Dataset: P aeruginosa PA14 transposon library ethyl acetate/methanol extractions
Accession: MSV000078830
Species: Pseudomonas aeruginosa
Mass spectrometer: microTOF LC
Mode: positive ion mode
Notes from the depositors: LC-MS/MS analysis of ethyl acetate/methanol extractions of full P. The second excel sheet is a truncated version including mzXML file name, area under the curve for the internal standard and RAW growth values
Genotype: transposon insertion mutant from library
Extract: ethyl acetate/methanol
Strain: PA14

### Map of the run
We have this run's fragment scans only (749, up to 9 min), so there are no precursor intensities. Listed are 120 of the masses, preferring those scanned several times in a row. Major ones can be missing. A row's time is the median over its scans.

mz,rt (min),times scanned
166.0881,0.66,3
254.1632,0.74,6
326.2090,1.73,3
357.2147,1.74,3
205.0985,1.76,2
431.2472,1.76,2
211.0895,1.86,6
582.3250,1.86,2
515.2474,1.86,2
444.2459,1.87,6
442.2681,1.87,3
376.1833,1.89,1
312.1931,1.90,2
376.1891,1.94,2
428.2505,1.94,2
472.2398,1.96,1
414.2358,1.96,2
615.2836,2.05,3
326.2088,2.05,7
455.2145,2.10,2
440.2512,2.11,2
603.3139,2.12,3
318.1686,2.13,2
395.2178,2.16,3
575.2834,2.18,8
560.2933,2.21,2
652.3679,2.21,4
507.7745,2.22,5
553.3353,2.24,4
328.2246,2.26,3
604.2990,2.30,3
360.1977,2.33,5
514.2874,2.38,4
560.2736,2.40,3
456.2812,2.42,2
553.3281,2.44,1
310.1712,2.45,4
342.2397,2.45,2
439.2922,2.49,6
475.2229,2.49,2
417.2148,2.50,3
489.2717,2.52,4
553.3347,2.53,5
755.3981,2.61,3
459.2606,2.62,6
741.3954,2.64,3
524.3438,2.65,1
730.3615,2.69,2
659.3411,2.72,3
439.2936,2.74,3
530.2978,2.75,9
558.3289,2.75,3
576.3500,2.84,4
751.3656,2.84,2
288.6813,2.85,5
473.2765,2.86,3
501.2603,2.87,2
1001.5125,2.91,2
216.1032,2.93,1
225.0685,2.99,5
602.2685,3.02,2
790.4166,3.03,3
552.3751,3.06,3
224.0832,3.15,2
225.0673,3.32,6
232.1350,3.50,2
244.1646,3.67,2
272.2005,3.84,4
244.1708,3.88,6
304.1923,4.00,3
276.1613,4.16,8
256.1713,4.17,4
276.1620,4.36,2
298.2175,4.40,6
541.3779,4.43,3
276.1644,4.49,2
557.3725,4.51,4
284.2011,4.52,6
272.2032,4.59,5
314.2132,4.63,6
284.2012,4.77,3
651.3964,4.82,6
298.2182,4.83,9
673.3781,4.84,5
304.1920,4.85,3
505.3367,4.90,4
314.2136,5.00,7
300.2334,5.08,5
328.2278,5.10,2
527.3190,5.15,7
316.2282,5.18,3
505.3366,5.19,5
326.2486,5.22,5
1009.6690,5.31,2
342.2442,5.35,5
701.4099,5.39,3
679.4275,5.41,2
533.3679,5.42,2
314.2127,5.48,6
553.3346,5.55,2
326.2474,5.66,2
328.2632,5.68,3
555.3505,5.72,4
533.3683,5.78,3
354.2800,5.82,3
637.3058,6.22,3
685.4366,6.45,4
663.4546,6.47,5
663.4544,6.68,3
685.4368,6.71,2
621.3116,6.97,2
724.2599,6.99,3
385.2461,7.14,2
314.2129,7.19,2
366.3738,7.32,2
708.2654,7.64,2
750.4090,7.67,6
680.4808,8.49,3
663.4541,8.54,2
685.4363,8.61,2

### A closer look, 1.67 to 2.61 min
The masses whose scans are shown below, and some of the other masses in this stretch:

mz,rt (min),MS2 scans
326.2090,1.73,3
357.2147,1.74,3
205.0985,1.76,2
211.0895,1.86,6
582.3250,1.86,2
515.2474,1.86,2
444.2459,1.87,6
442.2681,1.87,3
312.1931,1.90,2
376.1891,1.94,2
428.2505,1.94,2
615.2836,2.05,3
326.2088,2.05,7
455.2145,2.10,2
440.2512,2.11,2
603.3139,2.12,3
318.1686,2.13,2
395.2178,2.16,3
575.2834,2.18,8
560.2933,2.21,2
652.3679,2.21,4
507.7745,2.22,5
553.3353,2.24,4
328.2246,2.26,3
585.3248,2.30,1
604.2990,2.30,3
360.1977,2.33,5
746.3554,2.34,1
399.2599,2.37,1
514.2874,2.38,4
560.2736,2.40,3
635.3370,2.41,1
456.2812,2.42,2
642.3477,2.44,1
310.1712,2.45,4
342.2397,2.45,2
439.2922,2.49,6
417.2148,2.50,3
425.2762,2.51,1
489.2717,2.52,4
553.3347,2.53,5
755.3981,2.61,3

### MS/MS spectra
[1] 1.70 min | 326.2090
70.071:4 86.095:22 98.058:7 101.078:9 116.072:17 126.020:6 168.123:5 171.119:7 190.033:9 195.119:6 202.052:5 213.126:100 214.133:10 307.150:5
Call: Likely formula C16H27N3O4 ([M+H]+, ion C16H28N3O4+). Estimated probability 0.93.
Fragment ions:
86.095: C5H12N+
116.072: C5H10NO2+
195.119: C15H15+
214.133: C13H16N3+
Ranked candidates for C16H27N3O4 [M+H]+:
0.36 Ile-Pro-Pro, CCC(C)C(N)C(=O)N1CCCC1C(=O)N1CCCC1C(=O)O
0.21 Leu-Pro-Pro, CC(C)CC(N)C(=O)N1CCCC1C(=O)N1CCCC1C(=O)O
0.43 something else

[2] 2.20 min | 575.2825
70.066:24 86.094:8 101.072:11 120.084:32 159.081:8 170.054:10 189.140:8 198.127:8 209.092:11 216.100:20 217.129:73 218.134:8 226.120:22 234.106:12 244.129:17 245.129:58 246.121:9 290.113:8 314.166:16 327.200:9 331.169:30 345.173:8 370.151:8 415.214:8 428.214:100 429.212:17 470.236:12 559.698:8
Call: Likely NC(=O)CCC(NC(=O)C1CCCN1C(=O)C1CCCN1C(=O)C(N)Cc1ccccc1)C(=O)NC(CO)C(=O)O or a close isomer (C27H38N6O8, [M+H]+). Estimated probability 0.71. Likely class: Polypeptides.
Fragment ions:
70.066: C4H8N+
101.072: C4H9N2O+
159.081: C11H11O+
189.140: C12H17N2+
198.127: C14H16N+
209.092: C10H13N2O3+
217.129: C8H17N4O3+
234.106: C8H16N3O5+
244.129: C10H18N3O4+
245.129: C14H17N2O2+
470.236: C24H32N5O5+

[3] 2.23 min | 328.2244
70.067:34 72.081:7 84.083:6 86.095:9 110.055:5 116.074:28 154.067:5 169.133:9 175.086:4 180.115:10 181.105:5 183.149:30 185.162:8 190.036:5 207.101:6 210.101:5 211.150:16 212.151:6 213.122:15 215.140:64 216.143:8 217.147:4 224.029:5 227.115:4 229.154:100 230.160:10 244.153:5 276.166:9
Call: Likely formula C16H29N3O4 ([M+H]+, ion C16H30N3O4+). Estimated probability 0.95.
Fragment ions:
70.067: C4H8N+
72.081: C4H10N+
84.083: C5H10N+
86.095: C5H12N+
154.067: C11H8N+
169.133: C9H17N2O+
175.086: C10H11N2O+
183.149: C10H19N2O+
213.122: C10H17N2O3+
229.154: C11H21N2O3+ (loss of C5H9NO)
244.153: C12H22NO4+ (loss of C4H8N2)
Ranked candidates for C16H29N3O4 [M+H]+:
0.14 Diprotin B, CC(C)CC(NC(=O)C1CCCN1C(=O)C(N)C(C)C)C(=O)O
0.10 CCC(C)C(NC(=O)C1CCCN1C(=O)C(N)C(C)C)C(=O)O
0.76 something else

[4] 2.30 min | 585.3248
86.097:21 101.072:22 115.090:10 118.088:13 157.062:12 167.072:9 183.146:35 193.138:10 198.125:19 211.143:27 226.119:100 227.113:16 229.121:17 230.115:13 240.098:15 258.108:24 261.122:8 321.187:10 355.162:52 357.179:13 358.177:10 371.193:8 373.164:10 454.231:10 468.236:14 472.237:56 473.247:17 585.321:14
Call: Ion formula probably C26H45N6O9+. Estimated probability 0.58.
Fragment ions:
86.097: C5H12N+
101.072: C4H9N2O+
118.088: C5H12NO2+
157.062: C6H9N2O3+
167.072: C9H11O3+
211.143: C11H19N2O2+
226.119: C10H16N3O3+
240.098: C10H14N3O4+
258.108: C10H16N3O5+
355.162: C15H23N4O6+
357.179: C15H25N4O6+
371.193: C16H27N4O6+
468.236: C22H34N3O8+
472.237: C20H34N5O8+
585.321: C26H45N6O9+ precursor

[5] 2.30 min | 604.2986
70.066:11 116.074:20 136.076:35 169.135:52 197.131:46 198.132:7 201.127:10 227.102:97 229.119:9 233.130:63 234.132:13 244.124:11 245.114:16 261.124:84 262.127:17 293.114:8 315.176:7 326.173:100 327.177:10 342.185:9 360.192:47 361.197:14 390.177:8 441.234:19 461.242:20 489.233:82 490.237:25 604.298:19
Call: Likely formula C29H41N5O9 ([M+H]+, ion C29H42N5O9+). A better scan would help confirm this. Estimated probability 0.78.
Fragment ions:
70.066: C4H8N+
136.076: C8H10NO+
169.135: C9H17N2O+
197.131: C15H17+
201.127: C14H17O+
227.102: C10H15N2O4+
229.119: C10H17N2O4+
244.124: C5H18N5O6+
245.114: C10H17N2O5+
261.124: C14H17N2O3+
342.185: C12H28N3O8+
489.233: C24H33N4O7+
604.298: C29H42N5O9+ precursor
Ranked candidates for C29H41N5O9 [M+H]+:
0.33 beta-casochemotide-1, CC(C)C(NC(=O)C1CCCN1C(=O)C(N)Cc1ccc(O)cc1)C(=O)NC(CCC(=O)O)C(=O)N1CCCC1C(=O)O
0.67 something else

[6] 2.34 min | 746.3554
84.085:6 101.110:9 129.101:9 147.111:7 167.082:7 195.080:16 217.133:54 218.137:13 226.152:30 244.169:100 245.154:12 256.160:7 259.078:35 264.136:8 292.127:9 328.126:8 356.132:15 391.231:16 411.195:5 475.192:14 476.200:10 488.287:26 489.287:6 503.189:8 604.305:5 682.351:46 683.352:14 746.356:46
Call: Likely formula C35H51N7O9S ([M+H]+, ion C35H52N7O9S+). Estimated probability 0.83. Likely class: Polypeptides.
Fragment ions:
129.101: C6H13N2O+
167.082: C8H11N2O2+
217.133: C13H17N2O+
226.152: C6H20N5O4+
244.169: C16H22NO+
746.356: C35H52N7O9S+ precursor
Ranked candidates for C35H51N7O9S [M+H]+:
0.19 CS(=O)CCC(NC(=O)C1CCC(=O)N1)C(=O)N1CCCC1C(=O)NC(Cc1ccccc1)C(=O)N1CCCC1C(=O)NC(CCCCN)C(=O)O (in silico)
0.81 something else

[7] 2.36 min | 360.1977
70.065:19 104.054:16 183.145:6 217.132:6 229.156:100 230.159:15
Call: Likely formula C16H29N3O4S ([M+H]+, ion C16H30N3O4S+). A better scan would help confirm this. Estimated probability 0.72.
Fragment ions:
70.065: C4H8N+
104.054: C4H10NS+
217.132: C13H17N2O+
229.156: C11H21N2O3+
Ranked candidates for C16H29N3O4S [M+H]+:
0.14 Met-Pro-Leu, CSCCC(N)C(=O)N1CCCC1C(=O)NC(CC(C)C)C(=O)O
0.12 Met-Pro-Ile, CCC(C)C(NC(=O)C1CCCN1C(=O)C(N)CCSC)C(=O)O
0.74 something else

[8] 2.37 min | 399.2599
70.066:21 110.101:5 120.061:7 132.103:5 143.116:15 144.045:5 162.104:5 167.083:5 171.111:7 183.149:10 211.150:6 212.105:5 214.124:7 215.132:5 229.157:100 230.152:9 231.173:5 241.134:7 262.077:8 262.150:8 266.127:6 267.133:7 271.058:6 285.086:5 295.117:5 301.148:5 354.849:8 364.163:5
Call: Ion formula probably C19H35N4O5+. Estimated probability 0.65.
Fragment ions:
70.066: C4H8N+
132.103: C6H14NO2+
144.045: C9H6NO+
167.083: C8H11N2O2+
171.111: C8H15N2O2+
183.149: C10H19N2O+
211.150: C16H19+
214.124: C14H16NO+
230.152: C10H20N3O3+
267.133: C13H19N2O4+
301.148: C12H21N4O5+ (loss of C7H14)
Ranked candidates for C19H34N4O5 [M+H]+:
0.15 CCC(C)C(NC(=O)C1CCCN1C(=O)C(NC(=O)C(C)N)C(C)C)C(=O)O
0.03 CCC(C)C(NC(=O)C1CCCN1C(=O)C(CC(C)C)NC(=O)CN)C(=O)O (in silico)
0.82 something else

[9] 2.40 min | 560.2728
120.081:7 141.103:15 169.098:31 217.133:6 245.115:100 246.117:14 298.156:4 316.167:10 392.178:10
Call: Likely CC(N)C(=O)N1CCCC1C(=O)NC(Cc1ccccc1)C(=O)N1CCCC1C(=O)NC(CCC(=O)O)C(=O)O or a close isomer (C27H37N5O8, [M+H]+). Estimated probability 0.78. Likely class: Polypeptides.
Fragment ions:
120.081: C8H10N+
141.103: C7H13N2O+
169.098: C8H13N2O2+
217.133: C13H17N2O+

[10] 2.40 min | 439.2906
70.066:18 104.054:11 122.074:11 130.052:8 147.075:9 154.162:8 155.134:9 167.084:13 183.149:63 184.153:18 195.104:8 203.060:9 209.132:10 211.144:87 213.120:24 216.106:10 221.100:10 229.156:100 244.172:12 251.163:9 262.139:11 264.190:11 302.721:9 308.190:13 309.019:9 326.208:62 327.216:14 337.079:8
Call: Ion formula probably C22H39N4O5+. Estimated probability 0.58.
Fragment ions:
70.066: C4H8N+
147.075: C5H11N2O3+
167.084: C13H11+
183.149: C10H19N2O+
209.132: C16H17+
211.144: C11H19N2O2+
213.120: C5H17N4O5+
229.156: C11H21N2O3+
244.172: C16H22NO+
251.163: C15H23O3+
262.139: C10H20N3O5+
264.190: C11H26N3O4+
Ranked candidates for C22H38N4O5 [M+H]+:
0.06 CC(C)CC(N)C(=O)N1CCCC1C(=O)N1CCCC1C(=O)NC(CC(C)C)C(=O)O
0.04 CCC(C)C(N)C(=O)N1CCCC1C(=O)N1CCCC1C(=O)NC(C(=O)O)C(C)CC (in silico)
0.03 CCC(C)C(NC(=O)C1CCCN1C(=O)C1CCCN1C(=O)C(N)CC(C)C)C(=O)O (in silico)
0.87 something else

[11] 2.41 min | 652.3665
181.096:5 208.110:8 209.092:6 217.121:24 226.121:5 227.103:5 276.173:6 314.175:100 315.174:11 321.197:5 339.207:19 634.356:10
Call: Likely formula C30H49N7O9 ([M+H]+, ion C30H50N7O9+). Estimated probability 0.87. Likely class: Polypeptides.
Fragment ions:
181.096: C9H13N2O2+
209.092: C10H13N2O3+
321.197: C21H25N2O+
634.356: C30H48N7O8+ (loss of H2O)
Ranked candidates for C30H49N7O9 [M+H]+:
0.13 CC(C)CC(NC(=O)C1CCCN1C(=O)C(N)CCC(N)=O)C(=O)N1CCCC1C(=O)N1CCCC1C(=O)NC(C(=O)O)C(C)O (in silico)
0.87 something else

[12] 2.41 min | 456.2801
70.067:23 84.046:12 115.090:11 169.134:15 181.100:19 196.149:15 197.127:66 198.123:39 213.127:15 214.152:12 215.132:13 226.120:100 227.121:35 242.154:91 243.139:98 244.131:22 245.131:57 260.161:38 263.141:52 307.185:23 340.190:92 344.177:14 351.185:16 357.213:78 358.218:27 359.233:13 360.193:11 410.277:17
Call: Likely formula C21H37N5O6 ([M+H]+, ion C21H38N5O6+). Estimated probability 0.80.
Fragment ions:
84.046: C4H6NO+
169.134: C9H17N2O+
181.100: C14H13+
197.127: C10H17N2O2+
198.123: C9H16N3O2+
213.127: C15H17O+
242.154: C16H20NO+
243.139: C16H19O2+
307.185: C13H27N2O6+
357.213: C16H29N4O5+ (loss of C5H9NO)
360.193: C19H26N3O4+
410.277: C20H36N5O4+ (loss of CH2O2)
Ranked candidates for C21H37N5O6 [M+H]+:
0.07 CC(C)CC(NC(=O)C(CCC(N)=O)NC(=O)C1CCCN1C(=O)C(N)C(C)C)C(=O)O (in silico)
0.04 CCC(C)C(NC(=O)C(CCC(N)=O)NC(=O)C1CCCN1C(=O)C(N)C(C)C)C(=O)O (in silico)
0.89 something else

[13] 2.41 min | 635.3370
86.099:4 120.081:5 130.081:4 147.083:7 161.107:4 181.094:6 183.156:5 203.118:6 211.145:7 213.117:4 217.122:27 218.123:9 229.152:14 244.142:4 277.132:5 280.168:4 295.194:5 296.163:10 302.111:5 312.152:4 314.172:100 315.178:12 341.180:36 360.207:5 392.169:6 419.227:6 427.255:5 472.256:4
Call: Ion formula probably C30H47N6O9+. A better scan would help confirm this. Estimated probability 0.71.
Fragment ions:
120.081: C8H10N+
161.107: C10H13N2+
181.094: C4H13N4O4+
203.118: C12H15N2O+
211.145: C11H19N2O2+
229.152: C11H21N2O3+
295.194: C18H23N4+

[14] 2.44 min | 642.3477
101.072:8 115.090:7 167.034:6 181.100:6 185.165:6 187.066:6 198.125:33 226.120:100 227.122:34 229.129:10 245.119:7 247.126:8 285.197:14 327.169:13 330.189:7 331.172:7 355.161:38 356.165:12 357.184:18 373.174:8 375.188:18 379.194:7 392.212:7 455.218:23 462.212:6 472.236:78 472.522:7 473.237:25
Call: Ion formula probably C28H48N7O10+. A better scan would help confirm this. Estimated probability 0.79.
Fragment ions:
101.072: C4H9N2O+
181.100: C14H13+
185.165: C10H21N2O+
229.129: C9H17N4O3+
247.126: C10H19N2O5+
285.197: C18H25N2O+

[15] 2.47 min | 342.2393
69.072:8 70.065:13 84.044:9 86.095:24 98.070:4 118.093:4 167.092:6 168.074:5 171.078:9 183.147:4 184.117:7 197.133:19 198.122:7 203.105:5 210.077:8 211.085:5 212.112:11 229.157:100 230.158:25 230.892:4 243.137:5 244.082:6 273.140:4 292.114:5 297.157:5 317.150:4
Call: [M+H]+ of C17H31N3O4; a weak lead is diprotin A, CCC(C)C(N)C(=O)N1CCCC1C(=O)NC(C(=O)O)C(C)CC or something close to it. Estimated probability 0.58. Likely class: Carboxylic acids and derivatives.
Fragment ions:
70.065: C4H8N+
84.044: C4H6NO+
86.095: C5H12N+
98.070: C4H8N3+
171.078: C7H11N2O3+
197.133: C15H17+
198.122: C9H16N3O2+
Ranked candidates for C17H31N3O4 [M+H]+:
0.32 diprotin A, CCC(C)C(N)C(=O)N1CCCC1C(=O)NC(C(=O)O)C(C)CC
0.06 Ile-Pro-Leu, CCC(C)C(N)C(=O)N1CCCC1C(=O)NC(CC(C)C)C(=O)O
0.03 Leu-Pro-Ile, CCC(C)C(NC(=O)C1CCCN1C(=O)C(N)CC(C)C)C(=O)O
0.59 something else

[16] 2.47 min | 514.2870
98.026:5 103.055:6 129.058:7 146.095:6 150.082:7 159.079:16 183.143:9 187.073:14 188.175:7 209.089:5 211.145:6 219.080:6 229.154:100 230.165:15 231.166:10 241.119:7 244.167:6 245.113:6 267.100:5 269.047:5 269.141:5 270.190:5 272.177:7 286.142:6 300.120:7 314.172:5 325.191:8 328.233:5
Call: Likely formula C23H39N5O8 ([M+H]+, ion C23H40N5O8+). A better scan would help confirm this. Estimated probability 0.90.
Fragment ions:
103.055: C8H7+
146.095: C10H12N+
187.073: C7H11N2O4+
188.175: C9H22N3O+
211.145: C11H19N2O2+
219.080: C16H11O+
229.154: C11H21N2O3+
230.165: C14H20N3+
241.119: C11H17N2O4+
245.113: C10H17N2O5+
270.190: C12H24N5O2+
272.177: C16H22N3O+
286.142: C12H20N3O5+
300.120: C12H18N3O6+
314.172: C14H24N3O5+
325.191: C20H25N2O2+
328.233: C15H30N5O3+

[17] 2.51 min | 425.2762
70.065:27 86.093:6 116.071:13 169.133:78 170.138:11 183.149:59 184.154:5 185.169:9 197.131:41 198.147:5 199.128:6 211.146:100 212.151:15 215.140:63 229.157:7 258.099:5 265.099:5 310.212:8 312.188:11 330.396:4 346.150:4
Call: Likely formula C21H36N4O5 ([M+H]+, ion C21H37N4O5+). A better scan would help confirm this. Estimated probability 0.91.
Fragment ions:
70.065: C4H8N+
116.071: C5H10NO2+
169.133: C9H17N2O+
183.149: C10H19N2O+
197.131: C15H17+
215.140: C10H19N2O3+
310.212: C16H28N3O3+
Ranked candidates for C21H36N4O5 [M+H]+:
0.13 CC(C)CC(N)C(=O)N1CCCC1C(=O)NC(C(=O)N1CCCC1C(=O)O)C(C)C (in silico)
0.04 CCC(C)C(N)C(=O)N1CCCC1C(=O)NC(C(=O)N1CCCC1C(=O)O)C(C)C (in silico)
0.83 something else

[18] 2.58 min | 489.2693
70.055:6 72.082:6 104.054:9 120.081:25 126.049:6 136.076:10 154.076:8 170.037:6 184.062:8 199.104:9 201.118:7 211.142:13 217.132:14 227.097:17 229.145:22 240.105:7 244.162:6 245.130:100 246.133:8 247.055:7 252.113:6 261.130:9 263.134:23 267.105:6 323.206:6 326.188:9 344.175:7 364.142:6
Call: [M+H]+ of C25H36N4O6; a weak lead is CC(C)CC(N)C(=O)N1CCCC1C(=O)NC(Cc1ccc(O)cc1)C(=O)N1CCCC1C(=O)O or something close to it. Estimated probability 0.51. Likely class: Polypeptides. A better scan would help confirm this.
Fragment ions:
72.082: C4H10N+
120.081: C8H10N+
136.076: C8H10NO+
184.062: C8H10NO4+
199.104: C4H15N4O5+
227.097: C5H15N4O6+
252.113: C15H14N3O+
263.134: C9H19N4O5+
323.206: C16H27N4O3+
344.175: C22H22N3O+
Ranked candidates for C25H36N4O6 [M+H]+:
0.27 CC(C)CC(N)C(=O)N1CCCC1C(=O)NC(Cc1ccc(O)cc1)C(=O)N1CCCC1C(=O)O
0.04 CCC(C)C(N)C(=O)N1CCCC1C(=O)NC(Cc1ccc(O)cc1)C(=O)N1CCCC1C(=O)O (in silico)
0.69 something else

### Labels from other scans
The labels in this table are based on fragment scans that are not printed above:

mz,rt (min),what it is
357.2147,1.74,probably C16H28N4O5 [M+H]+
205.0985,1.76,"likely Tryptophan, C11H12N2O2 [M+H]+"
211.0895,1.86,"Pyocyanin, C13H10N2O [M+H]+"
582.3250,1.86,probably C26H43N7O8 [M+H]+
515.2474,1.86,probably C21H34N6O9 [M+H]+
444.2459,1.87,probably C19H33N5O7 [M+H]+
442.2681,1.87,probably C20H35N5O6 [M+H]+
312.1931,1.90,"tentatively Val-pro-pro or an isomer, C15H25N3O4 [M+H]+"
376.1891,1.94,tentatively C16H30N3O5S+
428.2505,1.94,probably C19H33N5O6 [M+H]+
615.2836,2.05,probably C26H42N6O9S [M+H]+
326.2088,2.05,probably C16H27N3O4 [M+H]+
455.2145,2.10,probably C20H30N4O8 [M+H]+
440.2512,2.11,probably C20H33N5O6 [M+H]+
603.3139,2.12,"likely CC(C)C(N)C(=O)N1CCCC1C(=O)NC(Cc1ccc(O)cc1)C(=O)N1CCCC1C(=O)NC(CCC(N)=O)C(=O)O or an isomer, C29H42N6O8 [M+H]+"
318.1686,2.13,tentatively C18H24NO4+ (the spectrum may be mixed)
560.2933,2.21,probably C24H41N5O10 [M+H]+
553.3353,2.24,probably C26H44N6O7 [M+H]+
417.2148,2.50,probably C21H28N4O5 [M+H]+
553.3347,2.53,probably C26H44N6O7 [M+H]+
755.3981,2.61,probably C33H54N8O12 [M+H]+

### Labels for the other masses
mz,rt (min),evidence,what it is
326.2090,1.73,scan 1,probably C16H27N3O4 [M+H]+
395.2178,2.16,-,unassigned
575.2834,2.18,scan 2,"likely NC(=O)CCC(NC(=O)C1CCCN1C(=O)C1CCCN1C(=O)C(N)Cc1ccccc1)C(=O)NC(CO)C(=O)O or an isomer, C27H38N6O8 [M+H]+"
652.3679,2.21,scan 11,probably C30H49N7O9 [M+H]+
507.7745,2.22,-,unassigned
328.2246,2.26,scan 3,probably C16H29N3O4 [M+H]+
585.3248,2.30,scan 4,tentatively C26H45N6O9+
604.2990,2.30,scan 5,probably C29H41N5O9 [M+H]+
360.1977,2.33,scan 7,probably C16H29N3O4S [M+H]+
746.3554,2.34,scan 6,probably C35H51N7O9S [M+H]+
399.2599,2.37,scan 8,tentatively C19H35N4O5+
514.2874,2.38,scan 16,probably C23H39N5O8 [M+H]+
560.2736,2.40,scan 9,"likely CC(N)C(=O)N1CCCC1C(=O)NC(Cc1ccccc1)C(=O)N1CCCC1C(=O)NC(CCC(=O)O)C(=O)O or an isomer, C27H37N5O8 [M+H]+"
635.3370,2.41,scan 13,tentatively C30H47N6O9+
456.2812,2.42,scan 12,probably C21H37N5O6 [M+H]+
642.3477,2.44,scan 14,tentatively C28H48N7O10+
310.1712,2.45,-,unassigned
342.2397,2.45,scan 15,"tentatively diprotin A or an isomer, C17H31N3O4 [M+H]+"
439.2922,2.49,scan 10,tentatively C22H39N4O5+
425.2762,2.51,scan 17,probably C21H36N4O5 [M+H]+
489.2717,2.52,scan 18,"tentatively CC(C)CC(N)C(=O)N1CCCC1C(=O)NC(Cc1ccc(O)cc1)C(=O)N1CCCC1C(=O)O or an isomer, C25H36N4O6 [M+H]+"